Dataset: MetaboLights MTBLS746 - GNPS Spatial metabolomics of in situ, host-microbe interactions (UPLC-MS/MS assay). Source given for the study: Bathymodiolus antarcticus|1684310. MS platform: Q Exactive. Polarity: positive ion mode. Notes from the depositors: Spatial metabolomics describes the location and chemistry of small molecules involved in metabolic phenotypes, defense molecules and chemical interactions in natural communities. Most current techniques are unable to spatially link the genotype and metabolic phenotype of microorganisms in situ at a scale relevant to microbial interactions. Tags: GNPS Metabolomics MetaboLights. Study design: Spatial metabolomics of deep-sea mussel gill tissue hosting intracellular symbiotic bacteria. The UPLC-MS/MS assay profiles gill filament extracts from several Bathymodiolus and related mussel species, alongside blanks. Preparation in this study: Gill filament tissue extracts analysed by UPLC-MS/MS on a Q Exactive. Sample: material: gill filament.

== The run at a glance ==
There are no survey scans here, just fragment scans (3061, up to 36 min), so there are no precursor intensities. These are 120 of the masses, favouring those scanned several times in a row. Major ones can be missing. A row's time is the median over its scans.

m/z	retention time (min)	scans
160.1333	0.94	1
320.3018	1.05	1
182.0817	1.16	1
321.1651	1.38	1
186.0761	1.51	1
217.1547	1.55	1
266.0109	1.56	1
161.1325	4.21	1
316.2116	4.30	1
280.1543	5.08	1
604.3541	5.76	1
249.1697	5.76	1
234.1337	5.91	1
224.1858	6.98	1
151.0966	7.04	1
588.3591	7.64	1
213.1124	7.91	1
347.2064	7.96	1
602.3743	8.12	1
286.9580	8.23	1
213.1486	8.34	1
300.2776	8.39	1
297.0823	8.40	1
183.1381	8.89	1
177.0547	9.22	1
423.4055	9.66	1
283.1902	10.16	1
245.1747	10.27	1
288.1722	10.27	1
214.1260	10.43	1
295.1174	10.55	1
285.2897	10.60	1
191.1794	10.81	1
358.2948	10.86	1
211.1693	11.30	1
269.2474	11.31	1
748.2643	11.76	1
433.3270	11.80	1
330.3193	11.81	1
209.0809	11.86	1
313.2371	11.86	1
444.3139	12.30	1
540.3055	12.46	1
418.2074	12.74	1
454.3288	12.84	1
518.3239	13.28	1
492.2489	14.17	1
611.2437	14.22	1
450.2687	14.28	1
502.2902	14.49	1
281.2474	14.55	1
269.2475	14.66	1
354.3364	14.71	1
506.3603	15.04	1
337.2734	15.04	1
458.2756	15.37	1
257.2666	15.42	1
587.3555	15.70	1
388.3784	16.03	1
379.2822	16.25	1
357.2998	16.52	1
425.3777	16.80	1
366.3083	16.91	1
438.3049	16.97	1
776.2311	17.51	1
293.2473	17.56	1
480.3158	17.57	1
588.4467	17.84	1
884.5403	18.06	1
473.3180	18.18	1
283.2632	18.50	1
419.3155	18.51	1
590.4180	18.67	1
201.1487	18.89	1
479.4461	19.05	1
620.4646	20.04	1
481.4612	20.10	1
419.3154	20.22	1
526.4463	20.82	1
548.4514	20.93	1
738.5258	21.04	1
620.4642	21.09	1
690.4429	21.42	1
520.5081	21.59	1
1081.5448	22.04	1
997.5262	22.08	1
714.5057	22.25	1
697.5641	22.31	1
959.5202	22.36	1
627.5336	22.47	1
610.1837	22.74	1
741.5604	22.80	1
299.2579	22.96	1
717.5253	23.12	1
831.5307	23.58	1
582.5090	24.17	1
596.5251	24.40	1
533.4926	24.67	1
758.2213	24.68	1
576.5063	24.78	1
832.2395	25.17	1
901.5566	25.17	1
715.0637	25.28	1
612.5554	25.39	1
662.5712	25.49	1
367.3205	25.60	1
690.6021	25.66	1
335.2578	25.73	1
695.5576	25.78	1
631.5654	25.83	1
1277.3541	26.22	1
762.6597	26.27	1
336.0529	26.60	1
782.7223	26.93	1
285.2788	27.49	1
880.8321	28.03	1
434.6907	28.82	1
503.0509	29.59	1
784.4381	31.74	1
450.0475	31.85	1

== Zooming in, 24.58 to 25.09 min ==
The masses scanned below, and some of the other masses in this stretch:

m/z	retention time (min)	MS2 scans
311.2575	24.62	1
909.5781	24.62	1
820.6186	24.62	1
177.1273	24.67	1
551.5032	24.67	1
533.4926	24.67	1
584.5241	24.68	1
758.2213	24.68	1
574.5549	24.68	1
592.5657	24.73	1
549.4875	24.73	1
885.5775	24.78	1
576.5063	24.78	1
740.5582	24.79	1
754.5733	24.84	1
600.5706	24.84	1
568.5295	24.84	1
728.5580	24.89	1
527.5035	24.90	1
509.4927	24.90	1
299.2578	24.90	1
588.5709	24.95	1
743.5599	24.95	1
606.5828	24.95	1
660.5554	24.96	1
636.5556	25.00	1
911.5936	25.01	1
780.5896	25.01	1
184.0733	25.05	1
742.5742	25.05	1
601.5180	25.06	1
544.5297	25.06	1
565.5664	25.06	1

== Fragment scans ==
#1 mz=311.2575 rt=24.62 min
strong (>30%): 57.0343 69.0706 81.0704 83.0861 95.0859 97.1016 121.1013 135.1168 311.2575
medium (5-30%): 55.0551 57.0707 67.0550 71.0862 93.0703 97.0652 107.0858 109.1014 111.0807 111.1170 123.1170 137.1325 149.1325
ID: The ion is C19H35O3+. Confidence 1.00. Class: Glycerolipids. May be an in-source fragment.
Peak formulas, by exact mass: m/z 55.0551 C4H7+; m/z 57.0343 C3H5O+; m/z 57.0707 C4H9+; m/z 67.0550 C5H7+; m/z 69.0706 C5H9+; m/z 71.0862 C5H11+; m/z 81.0704 C6H9+; m/z 83.0861 C6H11+; m/z 93.0703 C7H9+; m/z 95.0859 C7H11+; m/z 97.0652 C6H9O+; m/z 97.1016 C7H13+; m/z 107.0858 C8H11+; m/z 109.1014 C8H13+; m/z 111.0807 C7H11O+; m/z 111.1170 C8H15+; m/z 121.1013 C9H13+; m/z 123.1170 C9H15+; m/z 135.1168 C10H15+; m/z 137.1325 C10H17+; m/z 149.1325 C11H17+; m/z 311.2575 C19H35O3+ precursor

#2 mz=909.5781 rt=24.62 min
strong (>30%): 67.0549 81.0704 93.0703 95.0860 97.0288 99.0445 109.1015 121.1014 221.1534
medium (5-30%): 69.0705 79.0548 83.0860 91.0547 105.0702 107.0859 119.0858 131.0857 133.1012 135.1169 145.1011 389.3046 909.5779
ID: Small ions: 145.1011 C11H13+, 135.1169 C10H15+, 133.1012 C10H13+, 131.0857 C10H11+, 121.1014 C9H13+, 119.0858 C9H11+, 109.1015 C8H13+, 107.0859 C8H11+, 105.0702 C8H9+, 99.0445 C5H7O2+, 97.0288 C5H5O2+, 95.0860 C7H11+, 93.0703 C7H9+, 91.0547 C7H7+, 83.0860 C6H11+, 81.0704 C6H9+, 79.0548 C6H7+, 69.0705 C5H9+, 67.0549 C5H7+.

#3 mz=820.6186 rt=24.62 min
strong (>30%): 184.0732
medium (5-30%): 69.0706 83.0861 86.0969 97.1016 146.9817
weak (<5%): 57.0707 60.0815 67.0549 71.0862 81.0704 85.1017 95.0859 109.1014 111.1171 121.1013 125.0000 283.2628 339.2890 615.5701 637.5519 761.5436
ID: Likely the lipid PC O-40:6 (C48H86NO7P, [M+H]+). Confidence 0.73.
Peak formulas, by exact mass: m/z 69.0706 C5H9+; m/z 83.0861 C6H11+; m/z 86.0969 C5H12N+; m/z 97.1016 C7H13+; m/z 184.0732 C5H15NO4P+

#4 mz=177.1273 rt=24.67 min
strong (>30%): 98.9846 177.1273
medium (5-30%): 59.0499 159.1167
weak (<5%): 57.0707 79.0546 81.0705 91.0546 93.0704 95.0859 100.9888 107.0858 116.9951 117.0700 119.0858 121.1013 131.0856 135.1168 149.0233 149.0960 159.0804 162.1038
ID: The ion is C12H17O+.

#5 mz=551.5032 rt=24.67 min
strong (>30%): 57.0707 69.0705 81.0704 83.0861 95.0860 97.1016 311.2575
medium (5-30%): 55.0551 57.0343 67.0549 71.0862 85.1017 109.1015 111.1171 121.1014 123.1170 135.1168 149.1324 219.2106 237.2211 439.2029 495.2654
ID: Best ion formula, uncertain: C35H67O4+. Confidence 0.78.
Peak formulas, by exact mass: m/z 55.0551 C4H7+; m/z 57.0343 C3H5O+; m/z 57.0707 C4H9+; m/z 67.0549 C5H7+; m/z 69.0705 C5H9+; m/z 71.0862 C5H11+; m/z 81.0704 C6H9+; m/z 83.0861 C6H11+; m/z 85.1017 C6H13+; m/z 95.0860 C7H11+; m/z 97.1016 C7H13+; m/z 109.1015 C8H13+; m/z 111.1171 C8H15+; m/z 121.1014 C9H13+; m/z 123.1170 C9H15+; m/z 135.1168 C10H15+; m/z 149.1324 C11H17+; m/z 219.2106 C16H27+; m/z 237.2211 C16H29O+

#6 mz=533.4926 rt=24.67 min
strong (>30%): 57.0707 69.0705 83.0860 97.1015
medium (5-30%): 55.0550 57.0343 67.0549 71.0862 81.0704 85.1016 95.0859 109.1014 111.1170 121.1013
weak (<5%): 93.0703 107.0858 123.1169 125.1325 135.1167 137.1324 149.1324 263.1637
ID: Best ion formula, uncertain: C35H65O3+. This ion alone may not settle the call. Confidence 0.76.
Peak formulas, by exact mass: m/z 55.0550 C4H7+; m/z 57.0343 C3H5O+; m/z 57.0707 C4H9+; m/z 67.0549 C5H7+; m/z 69.0705 C5H9+; m/z 71.0862 C5H11+; m/z 81.0704 C6H9+; m/z 83.0860 C6H11+; m/z 85.1016 C6H13+; m/z 95.0859 C7H11+; m/z 97.1015 C7H13+; m/z 109.1014 C8H13+; m/z 111.1170 C8H15+; m/z 121.1013 C9H13+; m/z 123.1169 C9H15+; m/z 125.1325 C9H17+; m/z 135.1167 C10H15+

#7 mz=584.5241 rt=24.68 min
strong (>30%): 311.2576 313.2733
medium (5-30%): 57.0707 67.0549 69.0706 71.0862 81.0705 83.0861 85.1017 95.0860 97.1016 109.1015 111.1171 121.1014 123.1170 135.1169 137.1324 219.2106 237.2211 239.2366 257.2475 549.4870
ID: [M+NH4]+ of DG 16:0_16:1, C35H66O5 (rule-based lipid annotation).
Peak formulas, by exact mass: m/z 57.0707 C4H9+; m/z 67.0549 C5H7+; m/z 69.0706 C5H9+; m/z 71.0862 C5H11+; m/z 81.0705 C6H9+; m/z 83.0861 C6H11+; m/z 85.1017 C6H13+; m/z 95.0860 C7H11+; m/z 97.1016 C7H13+; m/z 109.1015 C8H13+; m/z 111.1171 C8H15+; m/z 121.1014 C9H13+; m/z 123.1170 C9H15+; m/z 135.1169 C10H15+; m/z 137.1324 C10H17+; m/z 219.2106 C16H27+; m/z 237.2211 C16H29O+; m/z 257.2475 C16H33O2+

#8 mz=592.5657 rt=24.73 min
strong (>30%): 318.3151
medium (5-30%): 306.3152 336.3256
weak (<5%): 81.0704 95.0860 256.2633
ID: The ion is C38H74NO3+.

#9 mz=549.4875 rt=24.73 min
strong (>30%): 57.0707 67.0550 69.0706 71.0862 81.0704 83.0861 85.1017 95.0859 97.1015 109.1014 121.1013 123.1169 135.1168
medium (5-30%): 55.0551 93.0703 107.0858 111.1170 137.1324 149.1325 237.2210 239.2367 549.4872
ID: Appears at about the same time as scan 7, and the two masses fit one molecule, C35H66O5, as [M+NH4]+ there and [M+H-H2O]+ here. The ion is then C35H65O4+.
Peak formulas, by exact mass: m/z 55.0551 C4H7+; m/z 57.0707 C4H9+; m/z 67.0550 C5H7+; m/z 69.0706 C5H9+; m/z 71.0862 C5H11+; m/z 81.0704 C6H9+; m/z 83.0861 C6H11+; m/z 85.1017 C6H13+; m/z 93.0703 C7H9+; m/z 95.0859 C7H11+; m/z 97.1015 C7H13+; m/z 107.0858 C8H11+; m/z 109.1014 C8H13+; m/z 111.1170 C8H15+; m/z 121.1013 C9H13+; m/z 123.1169 C9H15+; m/z 135.1168 C10H15+; m/z 137.1324 C10H17+; m/z 149.1325 C11H17+; m/z 237.2210 C16H29O+; m/z 239.2367 C16H31O+; m/z 549.4872 C35H65O4+ precursor

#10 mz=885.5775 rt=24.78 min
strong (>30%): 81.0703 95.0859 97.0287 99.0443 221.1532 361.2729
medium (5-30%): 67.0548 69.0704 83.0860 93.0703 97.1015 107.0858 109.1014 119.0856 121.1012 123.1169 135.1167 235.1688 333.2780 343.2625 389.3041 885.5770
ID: Small ions: 135.1167 C10H15+, 123.1169 C9H15+, 121.1012 C9H13+, 119.0856 C9H11+, 109.1014 C8H13+, 107.0858 C8H11+, 99.0443 C5H7O2+, 97.1015 C7H13+, 97.0287 C5H5O2+, 95.0859 C7H11+, 93.0703 C7H9+, 83.0860 C6H11+, 81.0703 C6H9+, 69.0704 C5H9+, 67.0548 C5H7+.

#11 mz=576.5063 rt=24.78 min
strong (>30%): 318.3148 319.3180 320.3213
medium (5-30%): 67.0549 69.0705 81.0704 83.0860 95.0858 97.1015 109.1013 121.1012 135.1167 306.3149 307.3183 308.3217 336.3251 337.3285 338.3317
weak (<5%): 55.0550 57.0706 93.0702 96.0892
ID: Small ions: 135.1167 C10H15+, 121.1012 C9H13+, 109.1013 C8H13+, 97.1015 C7H13+, 95.0858 C7H11+, 83.0860 C6H11+, 81.0704 C6H9+, 69.0705 C5H9+, 67.0549 C5H7+.

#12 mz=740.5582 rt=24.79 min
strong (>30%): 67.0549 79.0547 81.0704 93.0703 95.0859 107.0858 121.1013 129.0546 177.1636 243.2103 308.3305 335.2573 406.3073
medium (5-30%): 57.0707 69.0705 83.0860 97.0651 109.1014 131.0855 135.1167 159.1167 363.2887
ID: The ion is C42H79NO7P+. Confidence 0.99. Class: Glycerophospholipids.
Peak formulas, by exact mass: m/z 57.0707 C4H9+; m/z 67.0549 C5H7+; m/z 69.0705 C5H9+; m/z 79.0547 C6H7+; m/z 81.0704 C6H9+; m/z 83.0860 C6H11+; m/z 93.0703 C7H9+; m/z 95.0859 C7H11+; m/z 97.0651 C6H9O+; m/z 107.0858 C8H11+; m/z 109.1014 C8H13+; m/z 121.1013 C9H13+; m/z 129.0546 C6H9O3+; m/z 131.0855 C10H11+; m/z 135.1167 C10H15+; m/z 159.1167 C12H15+; m/z 177.1636 C13H21+

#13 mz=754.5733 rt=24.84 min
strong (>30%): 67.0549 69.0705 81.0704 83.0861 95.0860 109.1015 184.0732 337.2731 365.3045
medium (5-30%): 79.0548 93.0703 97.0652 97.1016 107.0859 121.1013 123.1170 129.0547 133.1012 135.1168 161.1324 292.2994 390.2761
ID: Best ion formula, uncertain: C43H81NO7P+. Confidence 0.74. Class: Glycerophospholipids.
Peak formulas, by exact mass: m/z 67.0549 C5H7+; m/z 69.0705 C5H9+; m/z 79.0548 C6H7+; m/z 81.0704 C6H9+; m/z 83.0861 C6H11+; m/z 93.0703 C7H9+; m/z 95.0860 C7H11+; m/z 97.0652 C6H9O+; m/z 97.1016 C7H13+; m/z 107.0859 C8H11+; m/z 109.1015 C8H13+; m/z 121.1013 C9H13+; m/z 123.1170 C9H15+; m/z 129.0547 C6H9O3+; m/z 133.1012 C10H13+; m/z 135.1168 C10H15+; m/z 161.1324 C12H17+; m/z 184.0732 C5H15NO4P+

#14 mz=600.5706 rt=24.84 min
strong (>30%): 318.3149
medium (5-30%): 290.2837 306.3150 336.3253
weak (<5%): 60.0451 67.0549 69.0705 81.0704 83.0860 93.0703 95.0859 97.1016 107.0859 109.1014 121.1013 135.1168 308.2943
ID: The ion is C40H74NO2+.

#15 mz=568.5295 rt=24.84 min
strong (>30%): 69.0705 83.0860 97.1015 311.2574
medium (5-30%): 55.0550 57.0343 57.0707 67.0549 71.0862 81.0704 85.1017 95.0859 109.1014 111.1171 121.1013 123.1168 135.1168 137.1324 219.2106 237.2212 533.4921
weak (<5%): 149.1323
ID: The ion is C35H70NO4+. Confidence 1.00.
Peak formulas, by exact mass: m/z 55.0550 C4H7+; m/z 57.0343 C3H5O+; m/z 57.0707 C4H9+; m/z 67.0549 C5H7+; m/z 69.0705 C5H9+; m/z 71.0862 C5H11+; m/z 81.0704 C6H9+; m/z 83.0860 C6H11+; m/z 85.1017 C6H13+; m/z 95.0859 C7H11+; m/z 97.1015 C7H13+; m/z 109.1014 C8H13+; m/z 111.1171 C8H15+; m/z 121.1013 C9H13+; m/z 123.1168 C9H15+; m/z 135.1168 C10H15+; m/z 137.1324 C10H17+; m/z 149.1323 C11H17+; m/z 219.2106 C16H27+; m/z 237.2212 C16H29O+

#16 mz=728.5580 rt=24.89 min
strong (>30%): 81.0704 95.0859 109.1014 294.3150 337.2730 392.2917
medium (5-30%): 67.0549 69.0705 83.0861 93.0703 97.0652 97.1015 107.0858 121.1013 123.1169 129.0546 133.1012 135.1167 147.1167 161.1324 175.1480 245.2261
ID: The ion is C41H79NO7P+. Confidence 1.00. Class: Glycerophospholipids.
Peak formulas, by exact mass: m/z 67.0549 C5H7+; m/z 69.0705 C5H9+; m/z 81.0704 C6H9+; m/z 83.0861 C6H11+; m/z 93.0703 C7H9+; m/z 95.0859 C7H11+; m/z 97.0652 C6H9O+; m/z 97.1015 C7H13+; m/z 107.0858 C8H11+; m/z 109.1014 C8H13+; m/z 121.1013 C9H13+; m/z 123.1169 C9H15+; m/z 129.0546 C6H9O3+; m/z 133.1012 C10H13+; m/z 135.1167 C10H15+; m/z 147.1167 C11H15+; m/z 161.1324 C12H17+; m/z 175.1480 C13H19+

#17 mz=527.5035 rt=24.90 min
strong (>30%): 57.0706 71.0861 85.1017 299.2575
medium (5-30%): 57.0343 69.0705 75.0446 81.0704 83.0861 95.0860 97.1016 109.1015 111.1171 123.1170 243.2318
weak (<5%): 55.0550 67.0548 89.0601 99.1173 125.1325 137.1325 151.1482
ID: The ion is C33H67O4+. Confidence 1.00. Class: Glycerolipids.
Peak formulas, by exact mass: m/z 57.0343 C3H5O+; m/z 57.0706 C4H9+; m/z 69.0705 C5H9+; m/z 71.0861 C5H11+; m/z 75.0446 C3H7O2+; m/z 81.0704 C6H9+; m/z 83.0861 C6H11+; m/z 85.1017 C6H13+; m/z 95.0860 C7H11+; m/z 97.1016 C7H13+; m/z 109.1015 C8H13+; m/z 111.1171 C8H15+; m/z 123.1170 C9H15+; m/z 137.1325 C10H17+; m/z 243.2318 C15H31O2+

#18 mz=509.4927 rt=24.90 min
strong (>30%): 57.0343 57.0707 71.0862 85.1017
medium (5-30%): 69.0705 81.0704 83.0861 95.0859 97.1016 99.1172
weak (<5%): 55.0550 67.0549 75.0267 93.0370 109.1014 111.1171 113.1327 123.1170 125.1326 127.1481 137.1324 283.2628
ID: Best ion formula, uncertain: C33H65O3+. Confidence 0.80.
Peak formulas, by exact mass: m/z 57.0343 C3H5O+; m/z 57.0707 C4H9+; m/z 69.0705 C5H9+; m/z 71.0862 C5H11+; m/z 81.0704 C6H9+; m/z 83.0861 C6H11+; m/z 85.1017 C6H13+; m/z 95.0859 C7H11+; m/z 97.1016 C7H13+; m/z 99.1172 C7H15+

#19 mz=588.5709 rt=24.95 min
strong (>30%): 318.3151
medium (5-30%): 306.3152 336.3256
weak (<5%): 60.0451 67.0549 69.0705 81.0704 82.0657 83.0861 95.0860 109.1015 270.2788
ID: The ion is C39H74NO2+.

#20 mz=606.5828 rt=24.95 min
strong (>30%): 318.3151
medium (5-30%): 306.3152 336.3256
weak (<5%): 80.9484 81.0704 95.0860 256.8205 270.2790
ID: The ion is C39H76NO3+.

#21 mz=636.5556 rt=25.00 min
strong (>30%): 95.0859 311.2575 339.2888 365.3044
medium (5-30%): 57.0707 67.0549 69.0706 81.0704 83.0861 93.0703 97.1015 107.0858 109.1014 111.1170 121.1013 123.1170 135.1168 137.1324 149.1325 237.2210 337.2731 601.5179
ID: [M+NH4]+ of DG 36:3, C39H70O5 (rule-based lipid annotation). Only the total of carbons and double bonds is known.
Peak formulas, by exact mass: m/z 57.0707 C4H9+; m/z 67.0549 C5H7+; m/z 69.0706 C5H9+; m/z 81.0704 C6H9+; m/z 83.0861 C6H11+; m/z 93.0703 C7H9+; m/z 95.0859 C7H11+; m/z 97.1015 C7H13+; m/z 107.0858 C8H11+; m/z 109.1014 C8H13+; m/z 111.1170 C8H15+; m/z 121.1013 C9H13+; m/z 123.1170 C9H15+; m/z 135.1168 C10H15+; m/z 137.1324 C10H17+; m/z 149.1325 C11H17+; m/z 237.2210 C16H29O+

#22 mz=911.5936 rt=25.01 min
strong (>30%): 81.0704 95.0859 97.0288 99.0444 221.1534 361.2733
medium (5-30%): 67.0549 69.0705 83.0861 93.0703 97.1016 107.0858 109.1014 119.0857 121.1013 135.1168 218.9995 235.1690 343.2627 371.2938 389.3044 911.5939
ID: Small ions: 135.1168 C10H15+, 121.1013 C9H13+, 119.0857 C9H11+, 109.1014 C8H13+, 107.0858 C8H11+, 99.0444 C5H7O2+, 97.1016 C7H13+, 97.0288 C5H5O2+, 95.0859 C7H11+, 93.0703 C7H9+, 83.0861 C6H11+, 81.0704 C6H9+, 69.0705 C5H9+, 67.0549 C5H7+.

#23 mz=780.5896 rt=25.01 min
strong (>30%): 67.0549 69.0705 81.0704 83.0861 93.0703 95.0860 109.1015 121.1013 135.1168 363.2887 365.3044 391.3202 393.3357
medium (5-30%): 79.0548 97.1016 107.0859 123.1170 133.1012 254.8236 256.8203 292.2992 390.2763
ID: The ion is C45H83NO7P+. Confidence 0.93. Class: Glycerophospholipids.
Peak formulas, by exact mass: m/z 67.0549 C5H7+; m/z 69.0705 C5H9+; m/z 79.0548 C6H7+; m/z 81.0704 C6H9+; m/z 83.0861 C6H11+; m/z 93.0703 C7H9+; m/z 95.0860 C7H11+; m/z 97.1016 C7H13+; m/z 107.0859 C8H11+; m/z 109.1015 C8H13+; m/z 121.1013 C9H13+; m/z 123.1170 C9H15+; m/z 133.1012 C10H13+; m/z 135.1168 C10H15+; m/z 390.2763 C24H38O4+•

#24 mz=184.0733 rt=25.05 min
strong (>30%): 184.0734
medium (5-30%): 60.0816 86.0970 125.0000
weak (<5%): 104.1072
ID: The ion is C5H15NO4P+. Confidence 1.00.
Structure candidates for C5H14NO4P [M]+, most likely first: Phosphocholine, C[N+](C)(C)CCOP(=O)([O-])O 0.48; none of these 0.52
Peak formulas, by exact mass: m/z 60.0816 C3H10N+; m/z 86.0970 C5H12N+ loss of H3PO4; m/z 125.0000 C2H6O4P+ loss of C3H9N; m/z 184.0734 C5H15NO4P+ precursor

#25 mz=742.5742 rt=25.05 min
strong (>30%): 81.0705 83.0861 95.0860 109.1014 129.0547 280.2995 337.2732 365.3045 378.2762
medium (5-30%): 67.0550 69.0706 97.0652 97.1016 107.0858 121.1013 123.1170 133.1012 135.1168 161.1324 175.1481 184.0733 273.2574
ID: Best ion formula, uncertain: C42H81NO7P+. Confidence 0.70.
Peak formulas, by exact mass: m/z 67.0550 C5H7+; m/z 69.0706 C5H9+; m/z 81.0705 C6H9+; m/z 83.0861 C6H11+; m/z 95.0860 C7H11+; m/z 97.0652 C6H9O+; m/z 97.1016 C7H13+; m/z 107.0858 C8H11+; m/z 109.1014 C8H13+; m/z 121.1013 C9H13+; m/z 123.1170 C9H15+; m/z 129.0547 C6H9O3+; m/z 133.1012 C10H13+; m/z 135.1168 C10H15+; m/z 161.1324 C12H17+; m/z 175.1481 C13H19+; m/z 184.0733 C5H15NO4P+; m/z 378.2762 C23H38O4+•

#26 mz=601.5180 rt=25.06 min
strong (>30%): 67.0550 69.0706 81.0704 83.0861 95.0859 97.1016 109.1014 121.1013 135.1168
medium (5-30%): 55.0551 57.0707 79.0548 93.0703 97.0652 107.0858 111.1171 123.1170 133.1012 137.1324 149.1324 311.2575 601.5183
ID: Comes out with scan 21, and together they fit one molecule, C39H70O5, as [M+NH4]+ there and [M+H-H2O]+ here. That would make the ion C39H69O4+.
Peak formulas, by exact mass: m/z 55.0551 C4H7+; m/z 57.0707 C4H9+; m/z 67.0550 C5H7+; m/z 69.0706 C5H9+; m/z 79.0548 C6H7+; m/z 81.0704 C6H9+; m/z 83.0861 C6H11+; m/z 93.0703 C7H9+; m/z 95.0859 C7H11+; m/z 97.0652 C6H9O+; m/z 97.1016 C7H13+; m/z 107.0858 C8H11+; m/z 109.1014 C8H13+; m/z 111.1171 C8H15+; m/z 121.1013 C9H13+; m/z 123.1170 C9H15+; m/z 133.1012 C10H13+; m/z 135.1168 C10H15+; m/z 137.1324 C10H17+; m/z 149.1324 C11H17+; m/z 601.5183 C39H69O4+ precursor

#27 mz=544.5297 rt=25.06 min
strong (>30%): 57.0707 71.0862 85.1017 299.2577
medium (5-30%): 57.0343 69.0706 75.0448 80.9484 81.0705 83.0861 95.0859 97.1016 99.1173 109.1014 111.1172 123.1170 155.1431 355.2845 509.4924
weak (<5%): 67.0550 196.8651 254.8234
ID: The ion is C33H70NO4+. Confidence 1.00. Class: Glycerolipids.
Peak formulas, by exact mass: m/z 57.0343 C3H5O+; m/z 57.0707 C4H9+; m/z 67.0550 C5H7+; m/z 69.0706 C5H9+; m/z 71.0862 C5H11+; m/z 75.0448 C3H7O2+; m/z 81.0705 C6H9+; m/z 83.0861 C6H11+; m/z 85.1017 C6H13+; m/z 95.0859 C7H11+; m/z 97.1016 C7H13+; m/z 99.1173 C7H15+; m/z 109.1014 C8H13+; m/z 111.1172 C8H15+; m/z 123.1170 C9H15+; m/z 155.1431 C10H19O+; m/z 509.4924 C33H65O3+ loss of H2O + NH3

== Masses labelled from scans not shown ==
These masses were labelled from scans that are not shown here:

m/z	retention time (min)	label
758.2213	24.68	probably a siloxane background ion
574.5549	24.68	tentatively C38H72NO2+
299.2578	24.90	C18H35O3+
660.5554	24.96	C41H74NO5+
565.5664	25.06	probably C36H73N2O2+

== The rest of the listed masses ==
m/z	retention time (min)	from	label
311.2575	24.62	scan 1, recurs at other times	C19H35O3+ (perhaps background, or a peak's tail)
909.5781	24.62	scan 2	unknown
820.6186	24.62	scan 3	likely PC O-40:6, C48H86NO7P [M+H]+
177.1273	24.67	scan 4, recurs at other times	probably C12H17O+ (perhaps background, or a peak's tail)
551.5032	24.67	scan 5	tentatively C35H67O4+
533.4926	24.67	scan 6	tentatively C35H65O3+
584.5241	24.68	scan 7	DG 16:0_16:1, C35H66O5 [M+NH4]+
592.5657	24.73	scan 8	probably C38H74NO3+
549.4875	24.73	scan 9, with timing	probably [M+H-H2O]+ of the molecule that gives 584.5241 (DG 16:0_16:1)
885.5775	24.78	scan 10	unknown
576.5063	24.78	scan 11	unknown
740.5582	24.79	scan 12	C42H79NO7P+
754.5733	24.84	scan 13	tentatively C43H81NO7P+
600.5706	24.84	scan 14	probably C40H74NO2+
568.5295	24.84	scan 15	C35H70NO4+
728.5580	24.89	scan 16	C41H79NO7P+
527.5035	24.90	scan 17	C33H67O4+
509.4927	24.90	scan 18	tentatively C33H65O3+
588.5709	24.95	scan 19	probably C39H74NO2+
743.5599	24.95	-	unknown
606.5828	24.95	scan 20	probably C39H76NO3+
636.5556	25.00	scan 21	DG 36:3, C39H70O5 [M+NH4]+
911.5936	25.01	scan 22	unknown
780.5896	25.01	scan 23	C45H83NO7P+
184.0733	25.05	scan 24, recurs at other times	C5H15NO4P+ (perhaps background, or a peak's tail)
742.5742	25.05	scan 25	tentatively C42H81NO7P+
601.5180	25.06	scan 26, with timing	probably [M+H-H2O]+ of the molecule that gives 636.5556 (DG 36:3)
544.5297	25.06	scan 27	C33H70NO4+

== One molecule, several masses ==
- At 24.68 min, 2 masses probably come from one molecule, DG 16:0_16:1 (C35H66O5): 584.5241 [M+NH4]+ and 549.4875 [M+H-H2O]+.
- At 25.00 min, 2 masses probably come from one molecule, DG 36:3 (C39H70O5): 636.5556 [M+NH4]+ and 601.5180 [M+H-H2O]+.